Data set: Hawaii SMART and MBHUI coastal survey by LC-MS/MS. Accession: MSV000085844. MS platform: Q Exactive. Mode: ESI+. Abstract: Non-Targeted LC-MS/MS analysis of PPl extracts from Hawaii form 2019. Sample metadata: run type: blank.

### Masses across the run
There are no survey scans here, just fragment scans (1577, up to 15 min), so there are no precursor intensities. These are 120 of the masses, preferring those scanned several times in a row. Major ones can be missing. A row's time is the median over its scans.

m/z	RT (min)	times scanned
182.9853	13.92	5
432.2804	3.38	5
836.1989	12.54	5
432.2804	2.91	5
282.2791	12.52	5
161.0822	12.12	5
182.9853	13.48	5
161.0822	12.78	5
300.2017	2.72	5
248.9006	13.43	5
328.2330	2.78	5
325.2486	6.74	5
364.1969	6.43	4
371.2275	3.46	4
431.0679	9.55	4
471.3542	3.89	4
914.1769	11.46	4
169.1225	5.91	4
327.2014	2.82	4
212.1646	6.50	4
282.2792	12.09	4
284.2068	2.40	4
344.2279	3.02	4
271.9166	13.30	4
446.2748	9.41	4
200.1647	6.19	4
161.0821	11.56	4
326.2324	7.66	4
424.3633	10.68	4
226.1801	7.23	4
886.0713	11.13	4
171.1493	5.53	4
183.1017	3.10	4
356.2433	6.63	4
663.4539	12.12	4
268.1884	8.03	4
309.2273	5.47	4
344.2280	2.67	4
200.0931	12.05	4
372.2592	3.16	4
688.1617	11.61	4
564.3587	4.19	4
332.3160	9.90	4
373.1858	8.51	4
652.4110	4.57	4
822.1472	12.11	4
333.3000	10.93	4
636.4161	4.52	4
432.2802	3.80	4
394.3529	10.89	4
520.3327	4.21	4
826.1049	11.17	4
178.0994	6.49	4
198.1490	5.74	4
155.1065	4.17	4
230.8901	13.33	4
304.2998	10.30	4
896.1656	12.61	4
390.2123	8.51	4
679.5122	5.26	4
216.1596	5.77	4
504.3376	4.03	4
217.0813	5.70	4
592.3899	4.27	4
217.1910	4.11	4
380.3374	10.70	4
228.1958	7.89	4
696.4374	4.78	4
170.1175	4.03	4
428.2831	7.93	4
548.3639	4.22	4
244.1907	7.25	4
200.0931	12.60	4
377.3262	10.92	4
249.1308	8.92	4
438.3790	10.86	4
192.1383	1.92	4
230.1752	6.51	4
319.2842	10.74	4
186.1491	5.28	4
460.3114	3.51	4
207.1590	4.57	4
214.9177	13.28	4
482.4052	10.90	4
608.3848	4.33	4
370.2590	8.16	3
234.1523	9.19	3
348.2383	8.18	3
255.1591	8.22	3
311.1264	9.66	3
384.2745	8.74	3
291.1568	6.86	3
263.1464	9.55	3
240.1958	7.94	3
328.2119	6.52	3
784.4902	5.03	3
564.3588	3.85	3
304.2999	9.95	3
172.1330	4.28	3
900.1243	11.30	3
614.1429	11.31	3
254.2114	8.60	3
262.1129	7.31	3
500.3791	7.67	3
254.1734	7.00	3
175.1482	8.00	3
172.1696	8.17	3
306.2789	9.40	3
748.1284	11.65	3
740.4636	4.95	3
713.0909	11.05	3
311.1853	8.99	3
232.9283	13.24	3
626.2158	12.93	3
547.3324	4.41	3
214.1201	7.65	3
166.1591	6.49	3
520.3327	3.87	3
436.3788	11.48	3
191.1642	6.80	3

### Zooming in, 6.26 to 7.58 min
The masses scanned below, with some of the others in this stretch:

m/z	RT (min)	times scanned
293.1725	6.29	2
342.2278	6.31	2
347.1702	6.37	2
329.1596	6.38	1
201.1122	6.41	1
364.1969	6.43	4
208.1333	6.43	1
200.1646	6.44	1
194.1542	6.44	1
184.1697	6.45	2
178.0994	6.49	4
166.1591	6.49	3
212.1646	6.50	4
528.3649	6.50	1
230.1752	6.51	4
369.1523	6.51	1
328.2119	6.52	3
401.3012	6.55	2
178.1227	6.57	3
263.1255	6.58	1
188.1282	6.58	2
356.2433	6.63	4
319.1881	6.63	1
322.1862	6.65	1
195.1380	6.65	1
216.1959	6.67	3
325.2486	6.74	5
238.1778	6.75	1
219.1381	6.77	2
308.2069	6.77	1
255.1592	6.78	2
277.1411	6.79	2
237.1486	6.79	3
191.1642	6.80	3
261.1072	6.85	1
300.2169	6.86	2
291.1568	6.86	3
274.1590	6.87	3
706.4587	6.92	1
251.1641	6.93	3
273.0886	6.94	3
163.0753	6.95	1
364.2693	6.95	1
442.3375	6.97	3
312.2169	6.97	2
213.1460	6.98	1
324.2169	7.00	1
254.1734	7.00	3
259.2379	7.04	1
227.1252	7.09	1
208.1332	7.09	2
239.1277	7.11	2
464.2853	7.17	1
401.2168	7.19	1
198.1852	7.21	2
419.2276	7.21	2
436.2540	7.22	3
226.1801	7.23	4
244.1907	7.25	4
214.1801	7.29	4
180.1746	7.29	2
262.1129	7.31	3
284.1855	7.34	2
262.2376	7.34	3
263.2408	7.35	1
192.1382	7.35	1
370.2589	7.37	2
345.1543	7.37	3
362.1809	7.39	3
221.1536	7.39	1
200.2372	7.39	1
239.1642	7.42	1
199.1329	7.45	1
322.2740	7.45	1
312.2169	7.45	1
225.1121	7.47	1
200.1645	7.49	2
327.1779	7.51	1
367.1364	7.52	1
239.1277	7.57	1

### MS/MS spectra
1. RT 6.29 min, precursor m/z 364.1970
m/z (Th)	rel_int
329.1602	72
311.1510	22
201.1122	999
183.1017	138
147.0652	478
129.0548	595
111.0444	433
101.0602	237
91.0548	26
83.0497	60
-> Tentatively 6-[4-(5-carboxypentanoyloxy)butoxy]-6-oxohexanoic acid, O=C(O)CCCCC(=O)OCCCCOC(=O)CCCCC(=O)O (C16H26O8, [M+NH4]+). Likely class: Carboxylic acids and derivatives.
Peak assignments:
- 329.1602 C16H25O7+ loss of H2O + NH3
- 201.1122 C10H17O4+
- 183.1017 C10H15O3+
- 147.0652 C6H11O4+
- 129.0548 C6H9O3+
- 111.0444 C6H7O2+
- 101.0602 C5H9O2+
- 83.0497 C5H7O+
Structure candidates for C16H26O8 [M+NH4]+, most likely first:
- 6-[4-(5-carboxypentanoyloxy)butoxy]-6-oxohexanoic acid, O=C(O)CCCCC(=O)OCCCCOC(=O)CCCCC(=O)O, p=0.63
- 6-[3-(5-carboxypentanoyloxy)butoxy]-6-oxohexanoic acid, CC(CCOC(=O)CCCCC(=O)O)OC(=O)CCCCC(=O)O, p=0.15
- other, p=0.22

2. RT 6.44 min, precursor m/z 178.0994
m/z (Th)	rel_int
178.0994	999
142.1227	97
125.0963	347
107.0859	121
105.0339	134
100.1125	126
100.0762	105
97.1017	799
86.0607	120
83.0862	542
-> Tentatively 8-chlorooctanamide, NC(=O)CCCCCCCCl (C8H16ClNO, [M+H]+). Likely class: Fatty Acyls.
Peak assignments:
- 178.0994 precursor
- 142.1227 C8H16NO+ loss of HCl
- 100.1125 C6H14N+ loss of C2H3ClO
- 100.0762 C5H10NO+ loss of C3H7Cl
- 97.1017 C7H13+ loss of CH4ClNO
- 86.0607 C4H8NO+ loss of C4H9Cl
- 83.0862 C6H11+ loss of C2H6ClNO
Structure candidates for C8H16ClNO [M+H]+, most likely first:
- 8-chlorooctanamide, NC(=O)CCCCCCCCl, p=0.64
- other, p=0.36

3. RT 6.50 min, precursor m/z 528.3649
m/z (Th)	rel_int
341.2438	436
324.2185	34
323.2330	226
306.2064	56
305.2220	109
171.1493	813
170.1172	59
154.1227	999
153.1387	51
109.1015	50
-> By mass alone: 154.1227 C9H16NO+, 153.1387 C9H17N2+, 109.1015 C8H13+. Candidate ion formulas, none certain: C27H50N3O7+ 0.11.

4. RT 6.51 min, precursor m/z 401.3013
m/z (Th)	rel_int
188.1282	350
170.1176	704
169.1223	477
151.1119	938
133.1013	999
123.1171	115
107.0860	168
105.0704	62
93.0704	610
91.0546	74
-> By mass alone: 151.1119 C10H15O+, 133.1013 C10H13+, 123.1171 C9H15+, 107.0860 C8H11+, 105.0704 C8H9+, 93.0704 C7H9+, 91.0546 C7H7+. Candidate ion formulas, none certain: C21H41N2O5+ 0.44.

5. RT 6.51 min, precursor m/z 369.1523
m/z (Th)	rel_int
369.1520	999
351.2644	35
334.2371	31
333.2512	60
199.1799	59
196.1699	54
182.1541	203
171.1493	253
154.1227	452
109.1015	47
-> Ion formula C16H26NaO8+; adduct and structure open. Another ion of the same compound would help confirm this.

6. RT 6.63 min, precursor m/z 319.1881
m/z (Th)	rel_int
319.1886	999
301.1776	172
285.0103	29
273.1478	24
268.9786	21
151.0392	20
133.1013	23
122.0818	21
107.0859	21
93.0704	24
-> Best ion formula, uncertain: C17H28NaO4+.
Peak assignments:
- 319.1886 precursor
- 301.1776 C17H26NaO3+ loss of H2O
- 273.1478 C15H22NaO3+ loss of C2H6O
- 151.0392 C8H7O3+
- 133.1013 C10H13+
- 107.0859 C8H11+
- 93.0704 C7H9+

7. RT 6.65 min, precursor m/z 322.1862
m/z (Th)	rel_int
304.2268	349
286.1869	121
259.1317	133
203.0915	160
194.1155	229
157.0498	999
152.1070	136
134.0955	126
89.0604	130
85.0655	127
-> Best ion formula, uncertain: C14H28NO7+.
Peak assignments:
- 203.0915 C9H15O5+
- 157.0498 C7H9O4+
- 152.1070 C9H14NO+
- 89.0604 C4H9O2+
- 85.0655 C5H9O+

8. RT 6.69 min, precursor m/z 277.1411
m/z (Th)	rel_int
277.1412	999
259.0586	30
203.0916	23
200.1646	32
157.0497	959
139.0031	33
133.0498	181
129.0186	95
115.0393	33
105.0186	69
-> Likely formula C14H22O4 ([M+Na]+, ion C14H22NaO4+). This scan alone may not settle the call.
Peak assignments:
- 277.1412 precursor
- 157.0497 C7H9O4+
- 133.0498 C5H9O4+
- 129.0186 C5H5O4+
- 105.0186 C3H5O4+

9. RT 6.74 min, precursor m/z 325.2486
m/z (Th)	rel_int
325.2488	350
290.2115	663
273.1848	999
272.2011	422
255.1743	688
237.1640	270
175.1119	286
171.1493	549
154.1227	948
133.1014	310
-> Likely formula C18H32N2O3 ([M+H]+, ion C18H33N2O3+). This scan alone may not settle the call.
Peak assignments:
- 325.2488 precursor
- 272.2011 C18H26NO+ loss of 2 H2O + NH3
- 175.1119 C12H15O+
- 171.1493 C9H19N2O+
- 154.1227 C9H16NO+
- 133.1014 C10H13+

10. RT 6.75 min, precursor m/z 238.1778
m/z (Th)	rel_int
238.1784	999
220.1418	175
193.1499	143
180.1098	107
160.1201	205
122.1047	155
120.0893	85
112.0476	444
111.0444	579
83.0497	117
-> Ion formula C12H25NNaO2+; adduct and structure open. Another ion of the same compound would help confirm this.

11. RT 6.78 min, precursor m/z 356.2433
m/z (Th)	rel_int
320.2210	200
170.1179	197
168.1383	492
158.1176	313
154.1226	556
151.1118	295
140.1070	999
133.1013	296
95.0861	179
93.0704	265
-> Likely formula C19H33NO5 ([M+H]+, ion C19H34NO5+).
Peak assignments:
- 170.1179 C9H16NO2+
- 168.1383 C10H18NO+
- 158.1176 C8H16NO2+
- 154.1226 C9H16NO+
- 151.1118 C10H15O+
- 140.1070 C8H14NO+
- 133.1013 C10H13+
- 95.0861 C7H11+
- 93.0704 C7H9+

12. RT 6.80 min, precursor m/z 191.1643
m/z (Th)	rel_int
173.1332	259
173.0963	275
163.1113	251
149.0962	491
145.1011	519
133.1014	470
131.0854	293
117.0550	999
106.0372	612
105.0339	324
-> Best ion formula, uncertain: C10H23O3+. The call may need more than this one scan.

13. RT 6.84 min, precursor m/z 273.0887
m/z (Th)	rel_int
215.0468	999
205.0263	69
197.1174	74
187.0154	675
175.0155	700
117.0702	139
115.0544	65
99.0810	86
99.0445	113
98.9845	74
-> Best ion formula, uncertain: C12H18O5P+.
Peak assignments:
- 215.0468 C9H12O4P+ loss of C3H6O
- 205.0263 C7H10O5P+ loss of C5H8
- 187.0154 C7H8O4P+ loss of C5H10O
- 175.0155 C6H8O4P+ loss of C6H10O
- 117.0702 C9H9+
- 115.0544 C9H7+
- 99.0810 C6H11O+
- 99.0445 C5H7O2+
- 98.9845 H4O4P+

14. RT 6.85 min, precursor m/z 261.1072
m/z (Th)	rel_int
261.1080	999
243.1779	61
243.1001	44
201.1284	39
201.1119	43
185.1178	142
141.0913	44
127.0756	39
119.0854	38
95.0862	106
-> By mass alone: 127.0756 C7H11O2+, 119.0854 C9H11+, 95.0862 C7H11+.

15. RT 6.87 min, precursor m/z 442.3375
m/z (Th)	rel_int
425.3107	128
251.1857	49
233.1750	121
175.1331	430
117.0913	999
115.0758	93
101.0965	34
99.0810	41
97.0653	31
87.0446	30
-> Likely PPG (7), CC(O)COC(C)COC(C)COC(C)COC(C)COC(C)COC(C)CO (C21H44O8, [M+NH4]+). Likely class: Organooxygen compounds.
Peak assignments:
- 251.1857 C12H27O5+
- 233.1750 C12H25O4+
- 175.1331 C9H19O3+
- 117.0913 C6H13O2+
- 115.0758 C6H11O2+
- 99.0810 C6H11O+
Structure candidates for C21H44O8 [M+NH4]+, most likely first:
- PPG (7), CC(O)COC(C)COC(C)COC(C)COC(C)COC(C)COC(C)CO, p=0.75
- CC(O)COCC(C)OCC(C)OCC(C)OCC(C)OCC(C)OCC(C)O, p=0.04
- other, p=0.21

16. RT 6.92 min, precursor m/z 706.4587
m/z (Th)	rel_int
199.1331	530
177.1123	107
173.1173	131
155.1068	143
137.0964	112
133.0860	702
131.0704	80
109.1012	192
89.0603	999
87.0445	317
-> Candidate ion formulas, none certain: C32H68NO15+ 0.70. The first would be C32H64O15 as [M+NH4]+. If C32H68NO15+: peaks explained: 199.1331 C11H19O3+, 177.1123 C8H17O4+, 173.1173 C9H17O3+, 155.1068 C9H15O2+, 137.0964 C9H13O+, 133.0860 C6H13O3+, 131.0704 C6H11O3+, 109.1012 C8H13+, 89.0603 C4H9O2+, 87.0445 C4H7O2+.

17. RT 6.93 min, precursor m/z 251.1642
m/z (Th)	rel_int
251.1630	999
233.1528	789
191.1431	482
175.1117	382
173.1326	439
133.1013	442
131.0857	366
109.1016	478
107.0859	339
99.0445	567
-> Mass differences fit C2H4O2 to 191.1431. By mass alone: 173.1326 C13H17+, 133.1013 C10H13+, 131.0857 C10H11+, 109.1016 C8H13+, 107.0859 C8H11+, 99.0445 C5H7O2+.

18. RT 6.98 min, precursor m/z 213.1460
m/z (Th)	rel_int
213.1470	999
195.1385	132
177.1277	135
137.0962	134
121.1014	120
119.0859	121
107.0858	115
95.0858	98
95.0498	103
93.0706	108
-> By mass alone: 137.0962 C9H13O+.

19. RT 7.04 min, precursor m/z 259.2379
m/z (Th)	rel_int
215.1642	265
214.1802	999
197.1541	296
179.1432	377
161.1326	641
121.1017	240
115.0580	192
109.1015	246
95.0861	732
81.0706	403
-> Mass differences fit C2H7N to 214.1802. By mass alone: 109.1015 C8H13+.

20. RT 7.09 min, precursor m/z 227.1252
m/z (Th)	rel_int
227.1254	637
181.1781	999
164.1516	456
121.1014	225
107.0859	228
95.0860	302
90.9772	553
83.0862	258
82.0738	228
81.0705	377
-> Likely formula C10H20O4 ([M+Na]+, ion C10H20NaO4+).

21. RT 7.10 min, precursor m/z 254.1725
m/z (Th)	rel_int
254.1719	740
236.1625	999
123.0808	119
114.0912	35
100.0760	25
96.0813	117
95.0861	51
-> Mass differences fit H2O to 236.1625. Candidate ion formulas, none certain: C12H25NNaO3+ 0.50.

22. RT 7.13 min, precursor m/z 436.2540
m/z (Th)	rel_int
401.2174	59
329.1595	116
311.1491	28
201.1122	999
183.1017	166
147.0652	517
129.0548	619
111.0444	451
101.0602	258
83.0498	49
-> Likely (AA-BD)2 linear, O=C(O)CCCCC(=O)OCCCCOC(=O)CCCCC(=O)OCCCCO (C20H34O9, [M+NH4]+). Likely class: Hydroxy acids and derivatives.
Peak assignments:
- 401.2174 C20H33O8+ loss of H2O + NH3
- 201.1122 C10H17O4+
- 183.1017 C10H15O3+
- 147.0652 C6H11O4+ (piece *OC(=O)CCCCC(=O)O)
- 129.0548 C6H9O3+
- 111.0444 C6H7O2+
- 101.0602 C5H9O2+ (piece *CCCCC(=O)O)
- 83.0498 C5H7O+
Structure candidates for C20H34O9 [M+NH4]+, most likely first:
- (AA-BD)2 linear, O=C(O)CCCCC(=O)OCCCCOC(=O)CCCCC(=O)OCCCCO, p=0.82
- other, p=0.18

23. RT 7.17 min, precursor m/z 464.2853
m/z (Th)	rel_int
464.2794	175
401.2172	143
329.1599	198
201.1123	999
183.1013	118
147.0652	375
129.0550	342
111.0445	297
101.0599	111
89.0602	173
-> Likely formula C22H38O9 ([M+NH4]+, ion C22H42NO9+).
Peak assignments:
- 401.2172 C20H33O8+
- 201.1123 C10H17O4+
- 183.1013 C10H15O3+
- 147.0652 C6H11O4+
- 129.0550 C6H9O3+
- 111.0445 C6H7O2+
- 101.0599 C5H9O2+
- 89.0602 C4H9O2+

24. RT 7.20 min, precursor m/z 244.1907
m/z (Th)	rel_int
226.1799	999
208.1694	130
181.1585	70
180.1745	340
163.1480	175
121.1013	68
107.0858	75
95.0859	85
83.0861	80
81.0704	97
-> Likely formula C13H25NO3 ([M+H]+, ion C13H26NO3+).

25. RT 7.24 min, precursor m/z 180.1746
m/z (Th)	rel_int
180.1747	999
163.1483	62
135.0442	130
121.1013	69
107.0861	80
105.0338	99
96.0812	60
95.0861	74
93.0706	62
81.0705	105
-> Ion formula C12H22N+; adduct and structure open. Possibly formed in the source.
Peak assignments:
- 180.1747 precursor
- 163.1483 C12H19+ loss of NH3
- 121.1013 C9H13+ loss of C3H9N
- 107.0861 C8H11+ loss of C4H11N
- 96.0812 C6H10N+ loss of C6H12
- 95.0861 C7H11+ loss of C5H11N
- 93.0706 C7H9+ loss of C5H13N
- 81.0705 C6H9+ loss of C6H13N

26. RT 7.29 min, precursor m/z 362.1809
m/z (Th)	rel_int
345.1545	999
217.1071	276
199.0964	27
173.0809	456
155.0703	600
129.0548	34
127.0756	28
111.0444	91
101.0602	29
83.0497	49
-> Tentatively 1,4,11,14-tetraoxacycloicosane-5,10,15,20-tetrone, O=C1CCCCC(=O)OCCOC(=O)CCCCC(=O)OCCO1 (C16H24O8, [M+NH4]+). Likely class: Carboxylic acids and derivatives.
Peak assignments:
- 345.1545 C16H25O8+ loss of NH3
- 217.1071 C10H17O5+
- 173.0809 C8H13O4+
- 155.0703 C8H11O3+
- 111.0444 C6H7O2+
- 83.0497 C5H7O+
Structure candidates for C16H24O8 [M+NH4]+, most likely first:
- 1,4,11,14-tetraoxacycloicosane-5,10,15,20-tetrone, O=C1CCCCC(=O)OCCOC(=O)CCCCC(=O)OCCO1, p=0.54
- 1,6,11,16-tetraoxacycloicosane-2,5,12,15-tetrone, O=C1CCC(=O)OCCCCOC(=O)CCC(=O)OCCCCO1, p=0.03
- other, p=0.43

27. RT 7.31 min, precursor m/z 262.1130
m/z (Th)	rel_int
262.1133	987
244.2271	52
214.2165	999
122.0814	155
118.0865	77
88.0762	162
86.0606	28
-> Best ion formula, uncertain: C13H18NaO4+. What was isolated is the M+1 isotope of that ion.

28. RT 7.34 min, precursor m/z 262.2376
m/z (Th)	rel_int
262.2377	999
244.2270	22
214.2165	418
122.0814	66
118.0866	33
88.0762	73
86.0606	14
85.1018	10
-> Likely formula C14H31NO3 ([M+H]+, ion C14H32NO3+).
Peak assignments:
- 262.2377 precursor
- 244.2270 C14H30NO2+ loss of H2O
- 214.2165 C13H28NO+ loss of CH4O2
- 122.0814 C4H12NO3+
- 118.0866 C5H12NO2+
- 88.0762 C4H10NO+
Structure candidates for C14H31NO3 [M+H]+, most likely first:
- N,N-bis(2-hydroxyethyl)decan-1-amine oxide, CCCCCCCCCC[N+]([O-])(CCO)CCO, p=0.35
- other, p=0.65

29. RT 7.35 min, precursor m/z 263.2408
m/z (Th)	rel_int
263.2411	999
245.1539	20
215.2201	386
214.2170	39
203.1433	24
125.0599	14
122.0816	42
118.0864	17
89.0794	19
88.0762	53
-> Ion formula C14H32NO3+; adduct and structure open. What was isolated is the M+1 isotope of that ion.

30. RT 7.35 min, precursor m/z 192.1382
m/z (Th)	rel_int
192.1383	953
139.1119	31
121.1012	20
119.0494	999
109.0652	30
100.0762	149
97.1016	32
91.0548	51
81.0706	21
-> Tentatively DEET, CCN(CC)C(=O)c1cccc(C)c1 (C12H17NO, [M+H]+). Likely class: Benzene and substituted derivatives.
Peak assignments:
- 192.1383 precursor
- 119.0494 C8H7O+ loss of C4H11N
- 100.0762 C5H10NO+ loss of C7H8
- 91.0548 C7H7+
Structure candidates for C12H17NO [M+H]+, most likely first:
- DEET, CCN(CC)C(=O)c1cccc(C)c1, p=0.58
- N,N-diethyl-4-methylbenzamide, CCN(CC)C(=O)c1ccc(C)cc1, p=0.06
- N,N-diethyl-2-methylbenzamide, CCN(CC)C(=O)c1ccccc1C, p=0.04
- other, p=0.32

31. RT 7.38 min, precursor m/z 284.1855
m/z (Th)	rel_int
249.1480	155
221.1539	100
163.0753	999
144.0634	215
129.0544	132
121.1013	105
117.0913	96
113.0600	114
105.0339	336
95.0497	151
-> Likely formula C15H22O4 ([M+NH4]+, ion C15H26NO4+).

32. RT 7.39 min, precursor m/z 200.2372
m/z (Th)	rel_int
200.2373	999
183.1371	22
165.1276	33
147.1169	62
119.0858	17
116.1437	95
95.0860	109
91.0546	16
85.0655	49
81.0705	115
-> Best ion formula, uncertain: C13H30N+.

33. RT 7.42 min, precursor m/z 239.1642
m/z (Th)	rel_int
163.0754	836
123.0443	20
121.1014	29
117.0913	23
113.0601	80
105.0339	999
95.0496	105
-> Likely formula C14H22O3 ([M+H]+, ion C14H23O3+).
Peak assignments:
- 113.0601 C6H9O2+
- 105.0339 C7H5O+
- 95.0496 C6H7O+

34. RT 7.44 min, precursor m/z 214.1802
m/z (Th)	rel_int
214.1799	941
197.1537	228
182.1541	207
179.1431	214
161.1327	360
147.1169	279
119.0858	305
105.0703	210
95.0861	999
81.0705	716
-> Ion formula C12H24NO2+; adduct and structure open.
Peak assignments:
- 214.1799 precursor
- 197.1537 C12H21O2+ loss of NH3
- 182.1541 C11H20NO+ loss of CH4O
- 179.1431 C12H19O+ loss of H2O + NH3
- 161.1327 C12H17+ loss of 2 H2O + NH3
- 147.1169 C11H15+
- 119.0858 C9H11+
- 105.0703 C8H9+
- 95.0861 C7H11+
- 81.0705 C6H9+

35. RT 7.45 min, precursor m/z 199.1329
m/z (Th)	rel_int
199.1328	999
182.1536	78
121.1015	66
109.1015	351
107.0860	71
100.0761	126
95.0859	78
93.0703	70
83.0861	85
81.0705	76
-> Likely formula C11H18O3 ([M+H]+, ion C11H19O3+).
Peak assignments:
- 199.1328 precursor
- 121.1015 C9H13+ loss of C2H6O3
- 109.1015 C8H13+ loss of C3H6O3
- 107.0860 C8H11+ loss of C3H8O3
- 95.0859 C7H11+
- 93.0703 C7H9+
- 83.0861 C6H11+
- 81.0705 C6H9+

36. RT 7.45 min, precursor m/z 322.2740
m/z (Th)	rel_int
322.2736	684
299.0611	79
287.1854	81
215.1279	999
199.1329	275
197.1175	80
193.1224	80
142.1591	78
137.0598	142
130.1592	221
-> Best ion formula, uncertain: C20H36NO2+. Much of the strong signal is not assigned to this ion.

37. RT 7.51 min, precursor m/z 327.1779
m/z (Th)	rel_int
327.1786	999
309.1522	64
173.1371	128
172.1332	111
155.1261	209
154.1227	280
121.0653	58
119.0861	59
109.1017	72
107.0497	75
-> By mass alone: 154.1227 C9H16NO+, 121.0653 C8H9O+, 119.0861 C9H11+, 109.1017 C8H13+, 107.0497 C7H7O+.

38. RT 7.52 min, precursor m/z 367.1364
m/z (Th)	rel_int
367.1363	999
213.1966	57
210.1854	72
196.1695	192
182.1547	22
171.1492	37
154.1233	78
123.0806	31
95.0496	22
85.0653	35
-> Ion formula C16H24NaO8+; adduct and structure open. Another ion of the same compound would help confirm this.

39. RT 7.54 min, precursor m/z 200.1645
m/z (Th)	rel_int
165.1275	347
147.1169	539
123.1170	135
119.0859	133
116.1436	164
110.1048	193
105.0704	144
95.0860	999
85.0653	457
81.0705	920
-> Ion formula C11H22NO2+; adduct and structure open.
Peak assignments:
- 165.1275 C11H17O+ loss of H2O + NH3
- 147.1169 C11H15+ loss of 2 H2O + NH3
- 123.1170 C9H15+ loss of C2H7NO2
- 119.0859 C9H11+
- 116.1436 C7H18N+ loss of C4H4O2
- 105.0704 C8H9+
- 95.0860 C7H11+
- 85.0653 C5H9O+
- 81.0705 C6H9+

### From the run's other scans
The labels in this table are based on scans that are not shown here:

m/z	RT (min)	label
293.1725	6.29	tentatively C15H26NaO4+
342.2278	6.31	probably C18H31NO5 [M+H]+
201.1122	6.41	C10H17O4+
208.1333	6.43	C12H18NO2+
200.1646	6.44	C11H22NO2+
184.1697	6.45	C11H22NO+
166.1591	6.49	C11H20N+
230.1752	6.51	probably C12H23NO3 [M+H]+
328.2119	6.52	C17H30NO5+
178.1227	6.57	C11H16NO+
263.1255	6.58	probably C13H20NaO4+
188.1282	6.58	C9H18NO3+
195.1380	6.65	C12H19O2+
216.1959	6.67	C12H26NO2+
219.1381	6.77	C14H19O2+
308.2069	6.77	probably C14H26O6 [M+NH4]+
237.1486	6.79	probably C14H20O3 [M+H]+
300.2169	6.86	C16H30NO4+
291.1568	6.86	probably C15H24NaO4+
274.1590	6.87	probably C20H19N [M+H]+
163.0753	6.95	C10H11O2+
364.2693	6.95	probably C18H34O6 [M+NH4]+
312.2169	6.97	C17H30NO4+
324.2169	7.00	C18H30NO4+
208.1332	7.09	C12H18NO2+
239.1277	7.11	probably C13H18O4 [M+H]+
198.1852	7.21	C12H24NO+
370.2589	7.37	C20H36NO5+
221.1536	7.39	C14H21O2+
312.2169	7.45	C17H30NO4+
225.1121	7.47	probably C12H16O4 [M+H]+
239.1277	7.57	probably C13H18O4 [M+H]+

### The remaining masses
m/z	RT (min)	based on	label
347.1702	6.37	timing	probably [M+H]+ of the molecule that gives 364.1969 (C16H26O8), usually a lab contaminant
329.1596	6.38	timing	probably [M+H-H2O]+ of the molecule that gives 364.1969 (C16H26O8), usually a lab contaminant
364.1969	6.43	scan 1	tentatively 6-[4-(5-carboxypentanoyloxy)butoxy]-6-oxohexanoic acid, C16H26O8 [M+NH4]+, usually a lab contaminant
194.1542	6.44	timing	probably [M+H-2H2O]+ of the molecule that gives 230.1752 (C12H23NO3)
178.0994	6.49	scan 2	tentatively 8-chlorooctanamide, C8H16ClNO [M+H]+
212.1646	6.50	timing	probably [M+H-H2O]+ of the molecule that gives 230.1752 (C12H23NO3)
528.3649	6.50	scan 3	not assigned
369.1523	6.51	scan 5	probably C16H26NaO8+
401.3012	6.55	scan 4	not assigned
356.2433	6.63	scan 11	probably C19H33NO5 [M+H]+
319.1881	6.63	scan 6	tentatively C17H28NaO4+
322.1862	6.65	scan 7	tentatively C14H28NO7+
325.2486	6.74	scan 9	probably C18H32N2O3 [M+H]+
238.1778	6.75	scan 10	probably C12H25NNaO2+
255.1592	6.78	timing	probably [M+H]+ of the molecule that gives 277.1411 (C14H22O4)
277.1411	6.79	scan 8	probably C14H22O4 [M+Na]+
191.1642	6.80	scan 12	tentatively C10H23O3+
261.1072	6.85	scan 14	not assigned
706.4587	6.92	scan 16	not assigned
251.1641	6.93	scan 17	not assigned
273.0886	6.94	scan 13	tentatively C12H18O5P+
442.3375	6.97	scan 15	likely PPG (7), C21H44O8 [M+NH4]+, usually a lab contaminant
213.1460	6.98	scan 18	not assigned
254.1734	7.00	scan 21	not assigned
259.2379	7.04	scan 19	not assigned
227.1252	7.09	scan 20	probably C10H20O4 [M+Na]+
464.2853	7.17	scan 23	probably C22H38O9 [M+NH4]+
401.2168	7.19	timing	probably [M+H-H2O]+ of the molecule that gives 436.2540 (likely (AA-BD)2 linear), usually a lab contaminant
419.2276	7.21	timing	probably [M+H]+ of the molecule that gives 436.2540 (likely (AA-BD)2 linear), usually a lab contaminant
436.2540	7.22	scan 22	likely (AA-BD)2 linear, C20H34O9 [M+NH4]+, usually a lab contaminant
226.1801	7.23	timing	probably [M+H-H2O]+ of the molecule that gives 244.1907 (C13H25NO3)
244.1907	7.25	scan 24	probably C13H25NO3 [M+H]+
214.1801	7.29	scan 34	C12H24NO2+
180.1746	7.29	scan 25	C12H22N+
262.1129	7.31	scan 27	perhaps an isotope peak of C13H18NaO4+
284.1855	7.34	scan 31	probably C15H22O4 [M+NH4]+
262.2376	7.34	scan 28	probably C14H31NO3 [M+H]+
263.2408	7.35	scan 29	perhaps an isotope peak of C14H32NO3+
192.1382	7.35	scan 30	tentatively DEET, C12H17NO [M+H]+
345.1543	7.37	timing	probably [M+H]+ of the molecule that gives 362.1809 (C16H24O8), usually a lab contaminant
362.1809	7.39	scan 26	tentatively 1,4,11,14-tetraoxacycloicosane-5,10,15,20-tetrone, C16H24O8 [M+NH4]+, usually a lab contaminant
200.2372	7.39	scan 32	tentatively C13H30N+
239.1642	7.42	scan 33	probably C14H22O3 [M+H]+
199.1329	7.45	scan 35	probably C11H18O3 [M+H]+
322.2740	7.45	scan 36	tentatively C20H36NO2+ (the spectrum may be mixed)
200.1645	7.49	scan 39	C11H22NO2+
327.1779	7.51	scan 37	not assigned
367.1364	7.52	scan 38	probably C16H24NaO8+

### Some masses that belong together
- At 6.43 min, 3 masses probably come from one molecule, tentatively 6-[4-(5-carboxypentanoyloxy)butoxy]-6-oxohexanoic acid (C16H26O8), usually a lab contaminant: 364.1969 [M+NH4]+, 347.1702 [M+H]+ and 329.1596 [M+H-H2O]+.
- At 6.51 min, 3 masses probably come from one molecule, C12H23NO3: 230.1752 [M+H]+, 212.1646 [M+H-H2O]+ and 194.1542 [M+H-2H2O]+.
- At 6.79 min, 2 masses probably come from one molecule, C14H22O4: 277.1411 [M+Na]+ and 255.1592 [M+H]+.
- At 7.22 min, 3 masses probably come from one molecule, likely (AA-BD)2 linear (C20H34O9), usually a lab contaminant: 436.2540 [M+NH4]+, 419.2276 [M+H]+ and 401.2168 [M+H-H2O]+.
- At 7.25 min, 2 masses probably come from one molecule, C13H25NO3: 244.1907 [M+H]+ and 226.1801 [M+H-H2O]+.
- At 7.39 min, 2 masses probably come from one molecule, tentatively 1,4,11,14-tetraoxacycloicosane-5,10,15,20-tetrone (C16H24O8), usually a lab contaminant: 362.1809 [M+NH4]+ and 345.1543 [M+H]+.